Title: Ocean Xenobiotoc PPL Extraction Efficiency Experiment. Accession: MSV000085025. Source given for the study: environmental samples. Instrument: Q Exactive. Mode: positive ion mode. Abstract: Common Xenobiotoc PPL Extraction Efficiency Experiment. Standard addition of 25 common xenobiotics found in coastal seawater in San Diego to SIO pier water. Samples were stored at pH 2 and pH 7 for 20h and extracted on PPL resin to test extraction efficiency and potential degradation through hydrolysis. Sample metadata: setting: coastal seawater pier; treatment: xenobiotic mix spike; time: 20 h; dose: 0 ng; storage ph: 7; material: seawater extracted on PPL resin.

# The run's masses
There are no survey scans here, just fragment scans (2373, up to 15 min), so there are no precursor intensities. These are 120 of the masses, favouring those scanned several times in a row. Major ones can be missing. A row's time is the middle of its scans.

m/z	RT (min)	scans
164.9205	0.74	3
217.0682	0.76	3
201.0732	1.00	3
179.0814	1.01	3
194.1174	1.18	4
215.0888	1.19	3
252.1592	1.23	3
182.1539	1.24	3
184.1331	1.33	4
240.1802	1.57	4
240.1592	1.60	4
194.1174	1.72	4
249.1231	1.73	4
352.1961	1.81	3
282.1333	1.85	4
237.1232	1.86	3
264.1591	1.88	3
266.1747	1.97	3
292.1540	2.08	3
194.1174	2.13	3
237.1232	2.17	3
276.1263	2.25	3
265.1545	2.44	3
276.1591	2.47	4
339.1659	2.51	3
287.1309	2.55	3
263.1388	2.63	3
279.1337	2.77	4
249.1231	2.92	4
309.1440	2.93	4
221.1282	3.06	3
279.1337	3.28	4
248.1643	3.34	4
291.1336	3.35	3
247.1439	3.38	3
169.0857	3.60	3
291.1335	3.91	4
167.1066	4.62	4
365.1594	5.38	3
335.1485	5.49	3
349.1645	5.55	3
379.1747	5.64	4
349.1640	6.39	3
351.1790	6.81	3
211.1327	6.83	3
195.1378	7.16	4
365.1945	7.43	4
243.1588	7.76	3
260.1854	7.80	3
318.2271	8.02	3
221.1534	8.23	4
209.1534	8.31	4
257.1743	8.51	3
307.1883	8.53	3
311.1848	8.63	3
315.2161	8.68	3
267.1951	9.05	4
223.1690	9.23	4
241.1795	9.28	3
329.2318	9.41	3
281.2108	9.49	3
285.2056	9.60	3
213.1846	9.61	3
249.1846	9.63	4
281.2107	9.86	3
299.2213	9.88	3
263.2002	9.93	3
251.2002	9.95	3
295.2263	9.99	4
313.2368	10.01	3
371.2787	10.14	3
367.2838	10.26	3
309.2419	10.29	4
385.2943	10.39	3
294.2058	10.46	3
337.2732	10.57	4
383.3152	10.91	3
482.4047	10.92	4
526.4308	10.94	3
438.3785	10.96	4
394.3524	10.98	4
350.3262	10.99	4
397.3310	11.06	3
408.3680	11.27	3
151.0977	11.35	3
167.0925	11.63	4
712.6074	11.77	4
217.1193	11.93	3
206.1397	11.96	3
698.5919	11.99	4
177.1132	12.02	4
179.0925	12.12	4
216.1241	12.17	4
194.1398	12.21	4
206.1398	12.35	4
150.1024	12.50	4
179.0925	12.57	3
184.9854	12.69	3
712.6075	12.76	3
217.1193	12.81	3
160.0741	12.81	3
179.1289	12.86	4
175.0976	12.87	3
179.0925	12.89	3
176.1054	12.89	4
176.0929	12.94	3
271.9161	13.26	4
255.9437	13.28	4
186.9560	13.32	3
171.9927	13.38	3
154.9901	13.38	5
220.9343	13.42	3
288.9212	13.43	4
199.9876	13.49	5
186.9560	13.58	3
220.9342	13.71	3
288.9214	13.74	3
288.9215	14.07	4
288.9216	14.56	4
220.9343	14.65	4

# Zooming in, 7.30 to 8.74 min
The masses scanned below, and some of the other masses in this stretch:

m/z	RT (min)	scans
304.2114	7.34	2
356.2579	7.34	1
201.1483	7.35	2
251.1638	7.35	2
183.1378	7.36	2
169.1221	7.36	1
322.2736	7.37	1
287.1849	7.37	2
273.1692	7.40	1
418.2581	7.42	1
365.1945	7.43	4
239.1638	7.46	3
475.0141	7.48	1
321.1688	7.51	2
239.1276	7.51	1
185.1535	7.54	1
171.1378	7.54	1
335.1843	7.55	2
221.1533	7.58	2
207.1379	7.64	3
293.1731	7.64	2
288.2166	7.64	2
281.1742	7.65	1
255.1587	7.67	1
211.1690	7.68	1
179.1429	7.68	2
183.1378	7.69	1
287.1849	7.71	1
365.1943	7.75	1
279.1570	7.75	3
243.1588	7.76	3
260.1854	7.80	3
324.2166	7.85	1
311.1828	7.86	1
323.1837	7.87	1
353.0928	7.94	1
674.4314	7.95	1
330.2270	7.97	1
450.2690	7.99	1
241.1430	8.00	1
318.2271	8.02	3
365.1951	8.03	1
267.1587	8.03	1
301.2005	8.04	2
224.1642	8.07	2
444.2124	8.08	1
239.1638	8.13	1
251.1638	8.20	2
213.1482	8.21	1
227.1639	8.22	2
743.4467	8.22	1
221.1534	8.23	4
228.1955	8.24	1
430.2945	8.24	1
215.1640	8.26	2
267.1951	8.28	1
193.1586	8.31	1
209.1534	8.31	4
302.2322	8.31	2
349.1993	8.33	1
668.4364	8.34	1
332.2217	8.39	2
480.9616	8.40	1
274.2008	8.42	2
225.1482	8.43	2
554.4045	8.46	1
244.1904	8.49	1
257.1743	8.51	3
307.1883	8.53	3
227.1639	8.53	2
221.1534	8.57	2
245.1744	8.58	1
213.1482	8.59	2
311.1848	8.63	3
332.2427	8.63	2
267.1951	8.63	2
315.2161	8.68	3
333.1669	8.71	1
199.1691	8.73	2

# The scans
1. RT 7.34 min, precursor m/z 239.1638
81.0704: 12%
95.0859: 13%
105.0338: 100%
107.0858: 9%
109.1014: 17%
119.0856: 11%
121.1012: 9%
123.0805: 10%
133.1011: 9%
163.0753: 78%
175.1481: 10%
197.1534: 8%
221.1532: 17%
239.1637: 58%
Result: Composition C14H23O3+; not identified further. Possibly formed in the source.
Peaks:
m/z 81.0704 C6H9+ (C8H14O3 lost)
m/z 95.0859 C7H11+ (C7H12O3 lost)
m/z 105.0338 C7H5O+
m/z 107.0858 C8H11+ (C6H12O3 lost)
m/z 109.1014 C8H13+ (C6H10O3 lost)
m/z 119.0856 C9H11+ (C5H12O3 lost)
m/z 123.0805 C8H11O+ (C6H12O2 lost)
m/z 175.1481 C13H19+ (CH2O2 + H2O lost)
m/z 197.1534 C12H21O2+ (C2H2O lost)
m/z 221.1532 C14H21O2+ (H2O lost)
m/z 239.1637 C14H23O3+ (precursor)

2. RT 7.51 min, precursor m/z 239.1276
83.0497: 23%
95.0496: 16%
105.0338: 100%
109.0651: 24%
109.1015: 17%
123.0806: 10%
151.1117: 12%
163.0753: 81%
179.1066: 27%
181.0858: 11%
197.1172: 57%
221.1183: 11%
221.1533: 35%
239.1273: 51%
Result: C13H19O4+; most likely C13H18O4 as [M+H]+. No structure assigned. Likely class: Benzene and substituted derivatives.
Peaks:
m/z 83.0497 C5H7O+ (C8H12O3 lost)
m/z 95.0496 C6H7O+ (C7H12O3 lost)
m/z 105.0338 C7H5O+ (C6H14O3 lost)
m/z 109.0651 C7H9O+ (C6H10O3 lost)
m/z 109.1015 C8H13+ (C5H6O4 lost)
m/z 123.0806 C8H11O+ (C5H8O3 lost)
m/z 151.1117 C10H15O+ (C3H4O3 lost)
m/z 163.0753 C10H11O2+ (C3H8O2 lost)
m/z 179.1066 C11H15O2+ (C2H4O2 lost)
m/z 181.0858 C10H13O3+ (C3H6O lost)
m/z 197.1172 C11H17O3+ (C2H2O lost)
m/z 221.1183 C13H17O3+ (H2O lost)
m/z 239.1273 C13H19O4+ (precursor)

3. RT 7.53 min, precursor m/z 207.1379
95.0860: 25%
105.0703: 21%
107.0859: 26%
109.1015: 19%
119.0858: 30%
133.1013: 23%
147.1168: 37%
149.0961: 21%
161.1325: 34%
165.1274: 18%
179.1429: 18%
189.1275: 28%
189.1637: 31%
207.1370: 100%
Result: Composition C13H19O2+; not identified further.
Peaks:
m/z 95.0860 C7H11+ (C6H8O2 lost)
m/z 105.0703 C8H9+ (C5H10O2 lost)
m/z 107.0859 C8H11+ (C5H8O2 lost)
m/z 109.1015 C8H13+ (C5H6O2 lost)
m/z 119.0858 C9H11+ (C4H8O2 lost)
m/z 147.1168 C11H15+ (C2H4O2 lost)
m/z 149.0961 C10H13O+ (C3H6O lost)
m/z 161.1325 C12H17+ (CH2O2 lost)
m/z 165.1274 C11H17O+ (C2H2O lost)
m/z 179.1429 C12H19O+ (CO lost)
m/z 189.1275 C13H17O+ (H2O lost)
m/z 207.1370 C13H19O2+ (precursor)

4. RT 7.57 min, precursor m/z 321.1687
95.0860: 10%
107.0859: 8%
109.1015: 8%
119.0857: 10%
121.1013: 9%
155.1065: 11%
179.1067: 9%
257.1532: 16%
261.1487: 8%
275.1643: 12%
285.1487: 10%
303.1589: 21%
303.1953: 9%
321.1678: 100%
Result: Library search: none. No formula scored well. Losses from the precursor: H2O to 303.1589, 2 H2O to 285.1487, CH2O2 to 275.1643, CH2O2 + H2O to 257.1532. Fragments with one fitting formula: 119.0857 C9H11+, 109.1015 C8H13+, 107.0859 C8H11+, 95.0860 C7H11+.

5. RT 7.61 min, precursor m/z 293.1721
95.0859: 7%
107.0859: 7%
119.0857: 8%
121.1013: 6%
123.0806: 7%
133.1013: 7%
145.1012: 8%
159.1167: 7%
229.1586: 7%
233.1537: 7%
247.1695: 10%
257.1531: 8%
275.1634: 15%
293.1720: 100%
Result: C15H26NaO4+; most likely C15H26O4 as [M+Na]+. No structure assigned. This scan alone may not settle the call.
Peaks:
m/z 95.0859 C7H11+ (C8H15NaO4 lost)
m/z 107.0859 C8H11+ (C7H15NaO4 lost)
m/z 119.0857 C9H11+
m/z 123.0806 C8H11O+ (C7H15NaO3 lost)
m/z 145.1012 C11H13+
m/z 159.1167 C12H15+
m/z 233.1537 C15H21O2+
m/z 275.1634 C15H24NaO3+ (H2O lost)
m/z 293.1720 C15H26NaO4+ (precursor)

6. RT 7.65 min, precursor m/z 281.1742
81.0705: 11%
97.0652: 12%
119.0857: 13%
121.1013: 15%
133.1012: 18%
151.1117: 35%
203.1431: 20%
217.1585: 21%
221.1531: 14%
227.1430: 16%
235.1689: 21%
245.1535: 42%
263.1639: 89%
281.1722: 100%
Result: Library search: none. Ranked ion formulas (unconfirmed): C16H25O4+ 0.92. Top candidate: [M+H]+ of C16H24O4. Assuming C16H25O4+: peaks explained: 263.1639 C16H23O3+, 245.1535 C16H21O2+, 235.1689 C15H23O2+, 227.1430 C16H19O+, 217.1585 C15H21O+, 203.1431 C14H19O+, 151.1117 C10H15O+, 119.0857 C9H11+, 97.0652 C6H9O+, 81.0705 C6H9+. Losses from the precursor: H2O to 263.1639, 2 H2O to 245.1535, CH2O2 to 235.1689, CH2O2 + H2O to 217.1585.

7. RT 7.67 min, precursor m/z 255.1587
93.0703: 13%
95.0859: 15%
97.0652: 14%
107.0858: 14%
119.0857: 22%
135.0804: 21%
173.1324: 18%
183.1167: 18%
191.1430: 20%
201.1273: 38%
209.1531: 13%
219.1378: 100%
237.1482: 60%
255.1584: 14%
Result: C14H23O4+; most likely C14H22O4 as [M+H]+. No structure assigned.
Peaks:
m/z 93.0703 C7H9+ (C7H14O4 lost)
m/z 95.0859 C7H11+ (C7H12O4 lost)
m/z 97.0652 C6H9O+ (C8H14O3 lost)
m/z 107.0858 C8H11+ (C6H12O4 lost)
m/z 119.0857 C9H11+ (C5H12O4 lost)
m/z 135.0804 C9H11O+ (C5H12O3 lost)
m/z 173.1324 C13H17+
m/z 183.1167 C14H15+
m/z 191.1430 C13H19O+ (CH2O2 + H2O lost)
m/z 201.1273 C14H17O+ (3 H2O lost)
m/z 219.1378 C14H19O2+ (2 H2O lost)
m/z 237.1482 C14H21O3+ (H2O lost)
m/z 255.1584 C14H23O4+ (precursor)

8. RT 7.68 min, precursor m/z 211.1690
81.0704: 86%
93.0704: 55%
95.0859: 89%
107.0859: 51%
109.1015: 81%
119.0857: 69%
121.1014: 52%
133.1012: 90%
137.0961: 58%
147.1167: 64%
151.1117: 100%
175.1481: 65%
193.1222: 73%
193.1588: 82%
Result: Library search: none. No formula scored well. Losses from the precursor: H2O to 193.1588, 2 H2O to 175.1481. Fragments with one fitting formula: 151.1117 C10H15O+, 137.0961 C9H13O+, 109.1015 C8H13+, 107.0859 C8H11+, 95.0859 C7H11+, 93.0704 C7H9+, 81.0704 C6H9+.

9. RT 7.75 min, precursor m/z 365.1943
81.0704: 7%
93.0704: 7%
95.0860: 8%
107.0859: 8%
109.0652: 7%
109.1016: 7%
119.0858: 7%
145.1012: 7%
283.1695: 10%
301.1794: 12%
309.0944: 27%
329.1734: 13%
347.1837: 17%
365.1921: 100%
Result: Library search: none. No formula scored well. Losses from the precursor: 2 H2O to 329.1734, CH2O2 + H2O to 301.1794. Fragments with one fitting formula: 145.1012 C11H13+, 119.0858 C9H11+, 109.1016 C8H13+, 109.0652 C7H9O+, 107.0859 C8H11+, 95.0860 C7H11+, 93.0704 C7H9+, 81.0704 C6H9+.

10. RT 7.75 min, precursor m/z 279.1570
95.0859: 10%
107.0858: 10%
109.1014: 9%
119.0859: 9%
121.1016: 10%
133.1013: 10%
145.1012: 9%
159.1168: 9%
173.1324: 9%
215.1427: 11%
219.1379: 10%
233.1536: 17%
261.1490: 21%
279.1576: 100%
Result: Ion formula probably C14H24NaO4+. Another ion of the same compound would help confirm this.
Peaks:
m/z 95.0859 C7H11+ (C7H13NaO4 lost)
m/z 107.0858 C8H11+ (C6H13NaO4 lost)
m/z 109.1014 C8H13+ (C6H11NaO4 lost)
m/z 119.0859 C9H11+
m/z 145.1012 C11H13+
m/z 159.1168 C12H15+
m/z 173.1324 C13H17+
m/z 219.1379 C14H19O2+
m/z 279.1576 C14H24NaO4+ (precursor)

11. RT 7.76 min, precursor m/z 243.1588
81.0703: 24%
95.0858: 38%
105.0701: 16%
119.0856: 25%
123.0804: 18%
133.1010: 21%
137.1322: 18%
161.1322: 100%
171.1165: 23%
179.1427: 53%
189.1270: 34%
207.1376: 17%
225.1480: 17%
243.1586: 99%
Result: C13H23O4+; most likely C13H22O4 as [M+H]+. No structure assigned. Likely class: Fatty Acyls.
Peaks:
m/z 81.0703 C6H9+ (C7H14O4 lost)
m/z 95.0858 C7H11+ (C6H12O4 lost)
m/z 105.0701 C8H9+
m/z 119.0856 C9H11+
m/z 123.0804 C8H11O+ (C5H12O3 lost)
m/z 137.1322 C10H17+ (C3H6O4 lost)
m/z 161.1322 C12H17+
m/z 171.1165 C13H15+
m/z 179.1427 C12H19O+ (CH2O2 + H2O lost)
m/z 189.1270 C13H17O+ (3 H2O lost)
m/z 207.1376 C13H19O2+ (2 H2O lost)
m/z 243.1586 C13H23O4+ (precursor)

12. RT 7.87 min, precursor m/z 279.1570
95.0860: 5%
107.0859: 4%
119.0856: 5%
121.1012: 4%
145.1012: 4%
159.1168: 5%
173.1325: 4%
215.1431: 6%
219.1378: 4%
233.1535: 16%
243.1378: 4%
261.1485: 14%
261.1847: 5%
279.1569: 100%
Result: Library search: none. Ranked ion formulas (unconfirmed): C10H24N4O3P+ 0.32. Losses from the precursor: H2O to 261.1485, 2 H2O to 243.1378, CH2O2 to 233.1535, C2H4O2 to 219.1378. Fragments with one fitting formula: 107.0859 C8H11+, 95.0860 C7H11+.

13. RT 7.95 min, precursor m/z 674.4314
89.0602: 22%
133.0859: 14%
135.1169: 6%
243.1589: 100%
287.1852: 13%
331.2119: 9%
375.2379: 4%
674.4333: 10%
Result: C31H64NO14+; most likely C31H60O14 as [M+NH4]+. No structure assigned.
Candidates for C31H60O14 [M+NH4]+, with the chance of each:
O=C(O)CCCCCCCCCC(=O)OCCOCCOCCOCCOCCOCCOCCOCCOCCOCCO (in silico): 9%
O=C(CCCCCCCCCC(=O)OCCOCCOCCOCCOCCOCCO)OCCOCCOCCOCCO (in silico): 3%
other: 88%
Peaks:
m/z 89.0602 C4H9O2+
m/z 135.1169 C10H15+
m/z 243.1589 C13H23O4+
m/z 287.1852 C15H27O5+
m/z 331.2119 C17H31O6+
m/z 674.4333 C31H64NO14+ (precursor)

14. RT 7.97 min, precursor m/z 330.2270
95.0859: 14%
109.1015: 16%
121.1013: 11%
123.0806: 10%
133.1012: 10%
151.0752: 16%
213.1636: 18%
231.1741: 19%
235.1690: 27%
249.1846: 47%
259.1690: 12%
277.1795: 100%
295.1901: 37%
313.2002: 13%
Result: C17H32NO5+; most likely C17H28O5 as [M+NH4]+. No structure assigned.
Peaks:
m/z 95.0859 C7H11+
m/z 109.1015 C8H13+
m/z 123.0806 C8H11O+
m/z 151.0752 C9H11O2+
m/z 213.1636 C16H21+
m/z 231.1741 C16H23O+
m/z 235.1690 C15H23O2+
m/z 249.1846 C16H25O2+
m/z 259.1690 C17H23O2+

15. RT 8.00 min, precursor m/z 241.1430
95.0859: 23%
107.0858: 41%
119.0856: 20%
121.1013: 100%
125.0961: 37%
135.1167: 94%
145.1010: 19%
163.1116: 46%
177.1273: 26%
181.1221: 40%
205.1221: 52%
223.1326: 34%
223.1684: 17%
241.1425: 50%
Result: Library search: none. Ranked ion formulas (unconfirmed): C13H21O4+ 0.93. Top candidate: [M+H]+ of C13H20O4. Assuming C13H21O4+: fragment formulas: 223.1326 C13H19O3+, 205.1221 C13H17O2+, 181.1221 C11H17O2+, 177.1273 C12H17O+, 163.1116 C11H15O+, 145.1010 C11H13+, 135.1167 C10H15+, 125.0961 C8H13O+, 119.0856 C9H11+, 107.0858 C8H11+, 95.0859 C7H11+. Losses from the precursor: H2O to 223.1326, 2 H2O to 205.1221, C2H4O2 to 181.1221, CH2O2 + H2O to 177.1273.

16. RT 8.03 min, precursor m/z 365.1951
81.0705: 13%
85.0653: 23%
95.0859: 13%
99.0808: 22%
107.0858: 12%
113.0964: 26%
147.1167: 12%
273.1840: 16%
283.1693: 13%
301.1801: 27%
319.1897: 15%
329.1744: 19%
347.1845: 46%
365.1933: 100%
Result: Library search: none. No formula scored well. Losses from the precursor: 2 H2O to 329.1744, CH2O2 to 319.1897, CH2O2 + H2O to 301.1801. Fragments with one fitting formula: 147.1167 C11H15+, 113.0964 C7H13O+, 107.0858 C8H11+, 99.0808 C6H11O+, 95.0859 C7H11+, 85.0653 C5H9O+, 81.0705 C6H9+.

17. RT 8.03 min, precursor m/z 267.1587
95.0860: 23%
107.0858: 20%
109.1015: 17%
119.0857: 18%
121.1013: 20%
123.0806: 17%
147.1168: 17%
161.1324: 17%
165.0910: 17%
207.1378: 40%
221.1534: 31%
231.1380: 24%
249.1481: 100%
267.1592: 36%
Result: Composition C15H23O4+; not identified further. Likely class: Prenol lipids.
Peaks:
m/z 95.0860 C7H11+ (C8H12O4 lost)
m/z 107.0858 C8H11+ (C7H12O4 lost)
m/z 109.1015 C8H13+ (C7H10O4 lost)
m/z 119.0857 C9H11+ (C6H12O4 lost)
m/z 123.0806 C8H11O+ (C7H12O3 lost)
m/z 147.1168 C11H15+ (C4H8O4 lost)
m/z 161.1324 C12H17+ (C3H6O4 lost)
m/z 165.0910 C10H13O2+ (C5H10O2 lost)
m/z 207.1378 C13H19O2+ (C2H4O2 lost)
m/z 221.1534 C14H21O2+ (CH2O2 lost)
m/z 231.1380 C15H19O2+ (2 H2O lost)
m/z 267.1592 C15H23O4+ (precursor)

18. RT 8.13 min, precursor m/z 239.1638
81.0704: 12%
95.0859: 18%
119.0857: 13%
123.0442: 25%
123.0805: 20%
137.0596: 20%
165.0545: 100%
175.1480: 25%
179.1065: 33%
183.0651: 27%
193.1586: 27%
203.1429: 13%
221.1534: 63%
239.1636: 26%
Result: Composition C14H23O3+; not identified further.
Candidates for C14H22O3 [M+H]+, with the chance of each:
3,4-Dimethyl-5-pentyl-2-furanpropanoic acid, CCCCCc1oc(CCC(=O)O)c(C)c1C: 7%
1-oxacyclopentadec-12-ene-2,15-dione, O=C1CC=CCCCCCCCCCC(=O)O1: 5%
other: 88%
Peaks:
m/z 81.0704 C6H9+ (C8H14O3 lost)
m/z 95.0859 C7H11+ (C7H12O3 lost)
m/z 119.0857 C9H11+ (C5H12O3 lost)
m/z 123.0442 C7H7O2+ (C7H16O lost)
m/z 123.0805 C8H11O+ (C6H12O2 lost)
m/z 137.0596 C8H9O2+ (C6H14O lost)
m/z 175.1480 C13H19+ (CH2O2 + H2O lost)
m/z 179.1065 C11H15O2+ (C3H8O lost)
m/z 193.1586 C13H21O+ (CH2O2 lost)
m/z 203.1429 C14H19O+ (2 H2O lost)
m/z 221.1534 C14H21O2+ (H2O lost)
m/z 239.1636 C14H23O3+ (precursor)

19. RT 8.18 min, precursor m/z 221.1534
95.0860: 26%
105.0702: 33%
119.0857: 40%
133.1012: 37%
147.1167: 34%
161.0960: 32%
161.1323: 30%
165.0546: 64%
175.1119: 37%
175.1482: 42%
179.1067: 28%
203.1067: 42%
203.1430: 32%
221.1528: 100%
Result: Composition C14H21O2+; not identified further.
Peaks:
m/z 95.0860 C7H11+ (C7H10O2 lost)
m/z 105.0702 C8H9+ (C6H12O2 lost)
m/z 119.0857 C9H11+ (C5H10O2 lost)
m/z 147.1167 C11H15+ (C3H6O2 lost)
m/z 161.0960 C11H13O+ (C3H8O lost)
m/z 161.1323 C12H17+ (C2H4O2 lost)
m/z 175.1119 C12H15O+ (C2H6O lost)
m/z 175.1482 C13H19+ (CH2O2 lost)
m/z 179.1067 C11H15O2+ (C3H6 lost)
m/z 203.1430 C14H19O+ (H2O lost)
m/z 221.1528 C14H21O2+ (precursor)

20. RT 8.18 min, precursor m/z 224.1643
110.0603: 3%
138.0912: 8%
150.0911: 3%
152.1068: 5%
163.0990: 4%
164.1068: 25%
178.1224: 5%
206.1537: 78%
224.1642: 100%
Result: C13H22NO2+; most likely C13H21NO2 as [M+H]+. No structure assigned.
Peaks:
m/z 110.0603 C6H8NO+ (C7H14O lost)
m/z 138.0912 C8H12NO+ (C5H10O lost)
m/z 150.0911 C9H12NO+ (C4H10O lost)
m/z 152.1068 C9H14NO+ (C4H8O lost)
m/z 164.1068 C10H14NO+ (C3H8O lost)
m/z 178.1224 C11H16NO+ (C2H6O lost)
m/z 206.1537 C13H20NO+ (H2O lost)
m/z 224.1642 C13H22NO2+ (precursor)

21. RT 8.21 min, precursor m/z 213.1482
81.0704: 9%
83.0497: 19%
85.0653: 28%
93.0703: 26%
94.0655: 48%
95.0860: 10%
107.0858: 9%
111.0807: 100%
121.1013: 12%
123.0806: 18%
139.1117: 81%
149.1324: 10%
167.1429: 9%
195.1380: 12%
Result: C12H21O3+; most likely C12H20O3 as [M+H]+. No structure assigned.
Peaks:
m/z 81.0704 C6H9+ (C6H12O3 lost)
m/z 83.0497 C5H7O+ (C7H14O2 lost)
m/z 85.0653 C5H9O+ (C7H12O2 lost)
m/z 93.0703 C7H9+ (C5H12O3 lost)
m/z 95.0860 C7H11+ (C5H10O3 lost)
m/z 107.0858 C8H11+ (C4H10O3 lost)
m/z 111.0807 C7H11O+ (C5H10O2 lost)
m/z 123.0806 C8H11O+ (C4H10O2 lost)
m/z 139.1117 C9H15O+ (C3H6O2 lost)
m/z 149.1324 C11H17+ (CH2O2 + H2O lost)
m/z 167.1429 C11H19O+ (CH2O2 lost)
m/z 195.1380 C12H19O2+ (H2O lost)

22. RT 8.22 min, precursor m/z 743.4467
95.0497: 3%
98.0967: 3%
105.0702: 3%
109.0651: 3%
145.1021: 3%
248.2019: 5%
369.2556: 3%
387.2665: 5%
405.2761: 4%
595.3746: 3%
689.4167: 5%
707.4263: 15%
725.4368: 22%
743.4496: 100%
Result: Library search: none. No formula scored well. Losses from the precursor: 3 H2O to 689.4167. Fragments with one fitting formula: 109.0651 C7H9O+, 105.0702 C8H9+, 98.0967 C6H12N+, 95.0497 C6H7O+.

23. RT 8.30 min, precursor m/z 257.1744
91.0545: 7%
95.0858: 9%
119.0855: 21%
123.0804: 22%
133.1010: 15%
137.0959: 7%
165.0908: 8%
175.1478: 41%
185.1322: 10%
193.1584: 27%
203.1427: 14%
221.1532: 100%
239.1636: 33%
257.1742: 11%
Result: Composition C14H25O4+; not identified further. Likely class: Fatty Acyls.
Peaks:
m/z 91.0545 C7H7+
m/z 95.0858 C7H11+ (C7H14O4 lost)
m/z 119.0855 C9H11+
m/z 123.0804 C8H11O+ (C6H14O3 lost)
m/z 137.0959 C9H13O+ (C5H12O3 lost)
m/z 175.1478 C13H19+
m/z 185.1322 C14H17+
m/z 193.1584 C13H21O+ (CH2O2 + H2O lost)
m/z 203.1427 C14H19O+ (3 H2O lost)
m/z 257.1742 C14H25O4+ (precursor)

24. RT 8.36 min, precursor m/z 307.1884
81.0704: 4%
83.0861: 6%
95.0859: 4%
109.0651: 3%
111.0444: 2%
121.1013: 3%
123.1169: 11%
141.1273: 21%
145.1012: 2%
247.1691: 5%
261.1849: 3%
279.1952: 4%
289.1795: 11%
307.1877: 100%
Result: Ion formula probably C16H28NaO4+. Another ion of the same compound would help confirm this.
Peaks:
m/z 81.0704 C6H9+
m/z 83.0861 C6H11+
m/z 95.0859 C7H11+
m/z 109.0651 C7H9O+ (C9H19NaO3 lost)
m/z 111.0444 C6H7O2+ (C10H21NaO2 lost)
m/z 123.1169 C9H15+ (C7H13NaO4 lost)
m/z 141.1273 C9H17O+ (C7H11NaO3 lost)
m/z 145.1012 C11H13+
m/z 247.1691 C16H23O2+
m/z 307.1877 C16H28NaO4+ (precursor)

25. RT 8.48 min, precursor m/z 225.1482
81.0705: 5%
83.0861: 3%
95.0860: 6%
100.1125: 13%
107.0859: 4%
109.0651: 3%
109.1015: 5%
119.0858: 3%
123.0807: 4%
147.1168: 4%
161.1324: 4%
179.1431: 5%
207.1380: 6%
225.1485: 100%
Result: Composition C13H21O3+; not identified further.
Peaks:
m/z 81.0705 C6H9+ (C7H12O3 lost)
m/z 83.0861 C6H11+ (C7H10O3 lost)
m/z 95.0860 C7H11+ (C6H10O3 lost)
m/z 107.0859 C8H11+ (C5H10O3 lost)
m/z 109.0651 C7H9O+ (C6H12O2 lost)
m/z 109.1015 C8H13+ (C5H8O3 lost)
m/z 119.0858 C9H11+ (C4H10O3 lost)
m/z 123.0807 C8H11O+ (C5H10O2 lost)
m/z 147.1168 C11H15+ (C2H6O3 lost)
m/z 161.1324 C12H17+ (CH2O2 + H2O lost)
m/z 179.1431 C12H19O+ (CH2O2 lost)
m/z 207.1380 C13H19O2+ (H2O lost)
m/z 225.1485 C13H21O3+ (precursor)

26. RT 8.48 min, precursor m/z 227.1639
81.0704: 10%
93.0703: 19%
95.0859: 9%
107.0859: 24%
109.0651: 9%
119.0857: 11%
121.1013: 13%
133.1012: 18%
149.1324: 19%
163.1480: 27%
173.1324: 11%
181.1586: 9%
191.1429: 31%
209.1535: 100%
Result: C13H23O3+; most likely C13H22O3 as [M+H]+. No structure assigned.
Candidates for C13H22O3 [M+H]+, with the chance of each:
tridecane-2,7,12-trione, CC(=O)CCCCC(=O)CCCCC(C)=O: 21%
other: 79%
Peaks:
m/z 81.0704 C6H9+ (C7H14O3 lost)
m/z 93.0703 C7H9+ (C6H14O3 lost)
m/z 95.0859 C7H11+ (C6H12O3 lost)
m/z 107.0859 C8H11+ (C5H12O3 lost)
m/z 109.0651 C7H9O+ (C6H14O2 lost)
m/z 119.0857 C9H11+
m/z 149.1324 C11H17+ (C2H6O3 lost)
m/z 163.1480 C12H19+ (CH2O2 + H2O lost)
m/z 173.1324 C13H17+ (3 H2O lost)
m/z 181.1586 C12H21O+ (CH2O2 lost)
m/z 191.1429 C13H19O+ (2 H2O lost)
m/z 209.1535 C13H21O2+ (H2O lost)

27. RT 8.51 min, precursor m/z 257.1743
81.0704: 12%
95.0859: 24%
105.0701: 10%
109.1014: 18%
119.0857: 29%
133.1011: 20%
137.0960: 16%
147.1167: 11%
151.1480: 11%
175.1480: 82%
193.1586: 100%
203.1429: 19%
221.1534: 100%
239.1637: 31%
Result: Tentatively the lipid FA 14:2;O2 (C14H24O4, [M+H]+).
Peaks:
m/z 81.0704 C6H9+ (C8H16O4 lost)
m/z 95.0859 C7H11+ (C7H14O4 lost)
m/z 105.0701 C8H9+
m/z 109.1014 C8H13+ (C6H12O4 lost)
m/z 119.0857 C9H11+
m/z 137.0960 C9H13O+ (C5H12O3 lost)
m/z 147.1167 C11H15+
m/z 151.1480 C11H19+ (C3H6O4 lost)
m/z 175.1480 C13H19+
m/z 193.1586 C13H21O+ (CH2O2 + H2O lost)
m/z 203.1429 C14H19O+ (3 H2O lost)
m/z 221.1534 C14H21O2+ (2 H2O lost)

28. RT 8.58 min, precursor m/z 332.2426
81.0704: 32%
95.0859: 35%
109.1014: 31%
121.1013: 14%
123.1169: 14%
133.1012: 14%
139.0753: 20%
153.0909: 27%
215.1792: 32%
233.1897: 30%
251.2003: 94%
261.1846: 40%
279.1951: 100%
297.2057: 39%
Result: C17H34NO5+; most likely C17H30O5 as [M+NH4]+. No structure assigned. Likely class: Fatty Acyls.
Peaks:
m/z 81.0704 C6H9+
m/z 95.0859 C7H11+
m/z 109.1014 C8H13+
m/z 123.1169 C9H15+
m/z 139.0753 C8H11O2+
m/z 153.0909 C9H13O2+
m/z 215.1792 C16H23+
m/z 233.1897 C16H25O+
m/z 251.2003 C16H27O2+
m/z 261.1846 C17H25O2+

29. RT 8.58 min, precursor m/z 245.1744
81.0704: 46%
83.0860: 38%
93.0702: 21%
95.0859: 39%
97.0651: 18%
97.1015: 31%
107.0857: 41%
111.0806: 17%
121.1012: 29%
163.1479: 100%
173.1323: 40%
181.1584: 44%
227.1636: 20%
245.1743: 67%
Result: [M+H]+ of C13H24O4; a weak lead is Brassylic acid, O=C(O)CCCCCCCCCCCC(=O)O or something close to it. Likely class: Fatty Acyls.
Peaks:
m/z 81.0704 C6H9+ (C7H16O4 lost)
m/z 83.0860 C6H11+ (C7H14O4 lost)
m/z 93.0702 C7H9+
m/z 95.0859 C7H11+ (C6H14O4 lost)
m/z 97.0651 C6H9O+ (C7H16O3 lost)
m/z 97.1015 C7H13+ (C6H12O4 lost)
m/z 107.0857 C8H11+
m/z 111.0806 C7H11O+ (C6H14O3 lost)
m/z 163.1479 C12H19+
m/z 173.1323 C13H17+
m/z 181.1584 C12H21O+ (CH2O2 + H2O lost)
m/z 245.1743 C13H25O4+ (precursor)

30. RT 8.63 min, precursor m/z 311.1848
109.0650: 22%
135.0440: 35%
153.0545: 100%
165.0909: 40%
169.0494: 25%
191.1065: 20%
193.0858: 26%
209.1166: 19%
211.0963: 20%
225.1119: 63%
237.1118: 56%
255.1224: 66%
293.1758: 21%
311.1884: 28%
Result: C17H27O5+; most likely C17H26O5 as [M+H]+. No structure assigned.
Peaks:
m/z 109.0650 C7H9O+
m/z 135.0440 C8H7O2+ (C9H20O3 lost)
m/z 153.0545 C8H9O3+ (C9H18O2 lost)
m/z 165.0909 C10H13O2+ (C7H14O3 lost)
m/z 169.0494 C8H9O4+ (C9H18O lost)
m/z 191.1065 C12H15O2+ (C5H12O3 lost)
m/z 193.0858 C11H13O3+ (C6H14O2 lost)
m/z 211.0963 C11H15O4+ (C6H12O lost)
m/z 225.1119 C12H17O4+ (C5H10O lost)
m/z 237.1118 C13H17O4+ (C4H10O lost)
m/z 255.1224 C13H19O5+ (C4H8 lost)
m/z 293.1758 C17H25O4+ (H2O lost)
m/z 311.1884 C17H27O5+ (precursor)

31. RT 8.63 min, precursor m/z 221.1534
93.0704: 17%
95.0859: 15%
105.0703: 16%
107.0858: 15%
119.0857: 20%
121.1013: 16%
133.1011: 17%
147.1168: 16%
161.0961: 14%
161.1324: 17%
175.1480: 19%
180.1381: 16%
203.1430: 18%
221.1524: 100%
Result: Elutes with scan 27, and together they fit one molecule, C14H24O4, as [M+H]+ there and [M+H-2H2O]+ here. Without that clue: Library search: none. No formula scored well. Losses from the precursor: H2O to 203.1430, CH2O2 to 175.1480, C2H4O2 to 161.1324. Fragments with one fitting formula: 161.1324 C12H17+, 161.0961 C11H13O+, 147.1168 C11H15+, 119.0857 C9H11+, 107.0858 C8H11+, 105.0703 C8H9+, 95.0859 C7H11+, 93.0704 C7H9+.

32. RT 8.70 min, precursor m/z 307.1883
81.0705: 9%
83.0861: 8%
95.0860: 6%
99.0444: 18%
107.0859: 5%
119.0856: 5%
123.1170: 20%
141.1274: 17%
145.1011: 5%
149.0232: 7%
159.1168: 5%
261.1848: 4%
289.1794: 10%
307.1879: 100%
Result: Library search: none. No formula scored well. Losses from the precursor: H2O to 289.1794, CH2O2 to 261.1848. Fragments with one fitting formula: 141.1274 C9H17O+, 123.1170 C9H15+, 107.0859 C8H11+, 99.0444 C5H7O2+, 95.0860 C7H11+, 83.0861 C6H11+, 81.0705 C6H9+.

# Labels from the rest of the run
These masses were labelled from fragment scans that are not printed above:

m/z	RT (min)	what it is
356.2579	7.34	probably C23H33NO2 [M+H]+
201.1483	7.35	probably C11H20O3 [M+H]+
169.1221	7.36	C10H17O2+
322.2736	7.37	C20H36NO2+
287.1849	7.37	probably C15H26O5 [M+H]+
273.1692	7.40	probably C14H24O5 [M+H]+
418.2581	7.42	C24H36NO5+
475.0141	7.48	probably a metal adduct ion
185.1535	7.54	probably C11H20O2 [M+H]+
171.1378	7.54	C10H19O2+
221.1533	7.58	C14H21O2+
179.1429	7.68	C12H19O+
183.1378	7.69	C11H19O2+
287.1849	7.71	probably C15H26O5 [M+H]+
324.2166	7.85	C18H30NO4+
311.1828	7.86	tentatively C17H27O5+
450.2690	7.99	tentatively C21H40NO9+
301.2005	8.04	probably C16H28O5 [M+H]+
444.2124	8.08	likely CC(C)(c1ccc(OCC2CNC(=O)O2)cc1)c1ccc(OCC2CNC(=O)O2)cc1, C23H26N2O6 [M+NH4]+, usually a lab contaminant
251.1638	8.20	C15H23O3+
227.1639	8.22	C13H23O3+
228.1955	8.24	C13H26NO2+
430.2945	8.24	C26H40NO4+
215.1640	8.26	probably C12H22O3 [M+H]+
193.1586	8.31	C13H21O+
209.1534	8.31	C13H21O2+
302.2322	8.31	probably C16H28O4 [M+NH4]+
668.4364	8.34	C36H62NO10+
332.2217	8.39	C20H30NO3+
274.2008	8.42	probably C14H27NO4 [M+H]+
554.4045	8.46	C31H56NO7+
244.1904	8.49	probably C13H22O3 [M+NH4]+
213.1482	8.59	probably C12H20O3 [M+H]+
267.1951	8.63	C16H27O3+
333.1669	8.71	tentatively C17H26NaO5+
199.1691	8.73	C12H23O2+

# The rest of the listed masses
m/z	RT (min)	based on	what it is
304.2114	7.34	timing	probably [M+NH4]+ of the molecule that gives 287.1849 (C15H26O5)
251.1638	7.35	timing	probably [M+H-2H2O]+ of the molecule that gives 287.1849 (C15H26O5)
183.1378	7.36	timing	probably [M+H-H2O]+ of the molecule that gives 201.1483 (C11H20O3)
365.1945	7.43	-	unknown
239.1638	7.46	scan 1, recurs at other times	C14H23O3+ (perhaps background, or a peak's tail)
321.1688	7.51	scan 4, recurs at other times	unknown (perhaps background, or a peak's tail)
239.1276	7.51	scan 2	probably C13H18O4 [M+H]+
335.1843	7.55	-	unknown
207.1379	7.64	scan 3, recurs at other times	C13H19O2+ (perhaps background, or a peak's tail)
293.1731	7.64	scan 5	probably C15H26O4 [M+Na]+
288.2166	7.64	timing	probably [M+NH4]+ of the molecule that gives 293.1731 (C15H26O4)
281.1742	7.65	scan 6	unknown
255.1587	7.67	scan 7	probably C14H22O4 [M+H]+
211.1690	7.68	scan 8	unknown
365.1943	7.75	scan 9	unknown
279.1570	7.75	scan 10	tentatively C14H24NaO4+
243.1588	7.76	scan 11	probably C13H22O4 [M+H]+
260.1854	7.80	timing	probably [M+NH4]+ of the molecule that gives 243.1588 (C13H22O4)
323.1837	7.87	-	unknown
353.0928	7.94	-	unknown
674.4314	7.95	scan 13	probably C31H60O14 [M+NH4]+
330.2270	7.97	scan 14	probably C17H28O5 [M+NH4]+
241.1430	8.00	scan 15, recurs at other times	unknown (perhaps background, or a peak's tail)
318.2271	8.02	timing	probably [M+NH4]+ of the molecule that gives 301.2005 (C16H28O5)
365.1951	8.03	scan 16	unknown
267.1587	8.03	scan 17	C15H23O4+
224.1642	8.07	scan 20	probably C13H21NO2 [M+H]+
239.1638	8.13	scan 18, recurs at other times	C14H23O3+ (perhaps background, or a peak's tail)
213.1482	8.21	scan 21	probably C12H20O3 [M+H]+
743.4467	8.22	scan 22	unknown
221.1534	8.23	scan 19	C14H21O2+
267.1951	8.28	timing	probably [M+H-H2O]+ of the molecule that gives 302.2322 (C16H28O4)
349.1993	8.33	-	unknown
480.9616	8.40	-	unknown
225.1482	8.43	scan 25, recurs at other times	C13H21O3+ (perhaps background, or a peak's tail)
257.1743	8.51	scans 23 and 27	tentatively FA 14:2;O2, C14H24O4 [M+H]+
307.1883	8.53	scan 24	tentatively C16H28NaO4+
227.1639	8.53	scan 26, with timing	probably [M+H-H2O]+ of the molecule that gives 245.1744 (tentatively Brassylic acid or an isomer), usually a lab contaminant
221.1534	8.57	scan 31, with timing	probably [M+H-2H2O]+ of the molecule that gives 257.1743 (tentatively FA 14:2;O2)
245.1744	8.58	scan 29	tentatively Brassylic acid or an isomer, C13H24O4 [M+H]+, usually a lab contaminant
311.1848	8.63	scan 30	probably C17H26O5 [M+H]+
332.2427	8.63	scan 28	probably C17H30O5 [M+NH4]+
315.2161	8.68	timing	probably [M+H]+ of the molecule that gives 332.2427 (C17H30O5)

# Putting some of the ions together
- At 7.35 min, 2 masses probably come from one molecule, C11H20O3: 201.1483 [M+H]+ and 183.1378 [M+H-H2O]+.
- At 7.37 min, 3 masses probably come from one molecule, C15H26O5: 287.1849 [M+H]+, 304.2114 [M+NH4]+ and 251.1638 [M+H-2H2O]+.
- At 7.64 min, 2 masses probably come from one molecule, C15H26O4: 293.1731 [M+Na]+ and 288.2166 [M+NH4]+.
- At 7.76 min, 2 masses probably come from one molecule, C13H22O4: 243.1588 [M+H]+ and 260.1854 [M+NH4]+.
- At 8.04 min, 2 masses probably come from one molecule, C16H28O5: 301.2005 [M+H]+ and 318.2271 [M+NH4]+.
- At 8.31 min, 2 masses probably come from one molecule, C16H28O4: 302.2322 [M+NH4]+ and 267.1951 [M+H-H2O]+.
- At 8.51 min, 2 masses probably come from one molecule, tentatively FA 14:2;O2 (C14H24O4): 257.1743 [M+H]+ and 221.1534 [M+H-2H2O]+.
- At 8.58 min, 2 masses probably come from one molecule, tentatively Brassylic acid or an isomer (C13H24O4), usually a lab contaminant: 245.1744 [M+H]+ and 227.1639 [M+H-H2O]+.
- At 8.63 min, 2 masses probably come from one molecule, C17H30O5: 332.2427 [M+NH4]+ and 315.2161 [M+H]+.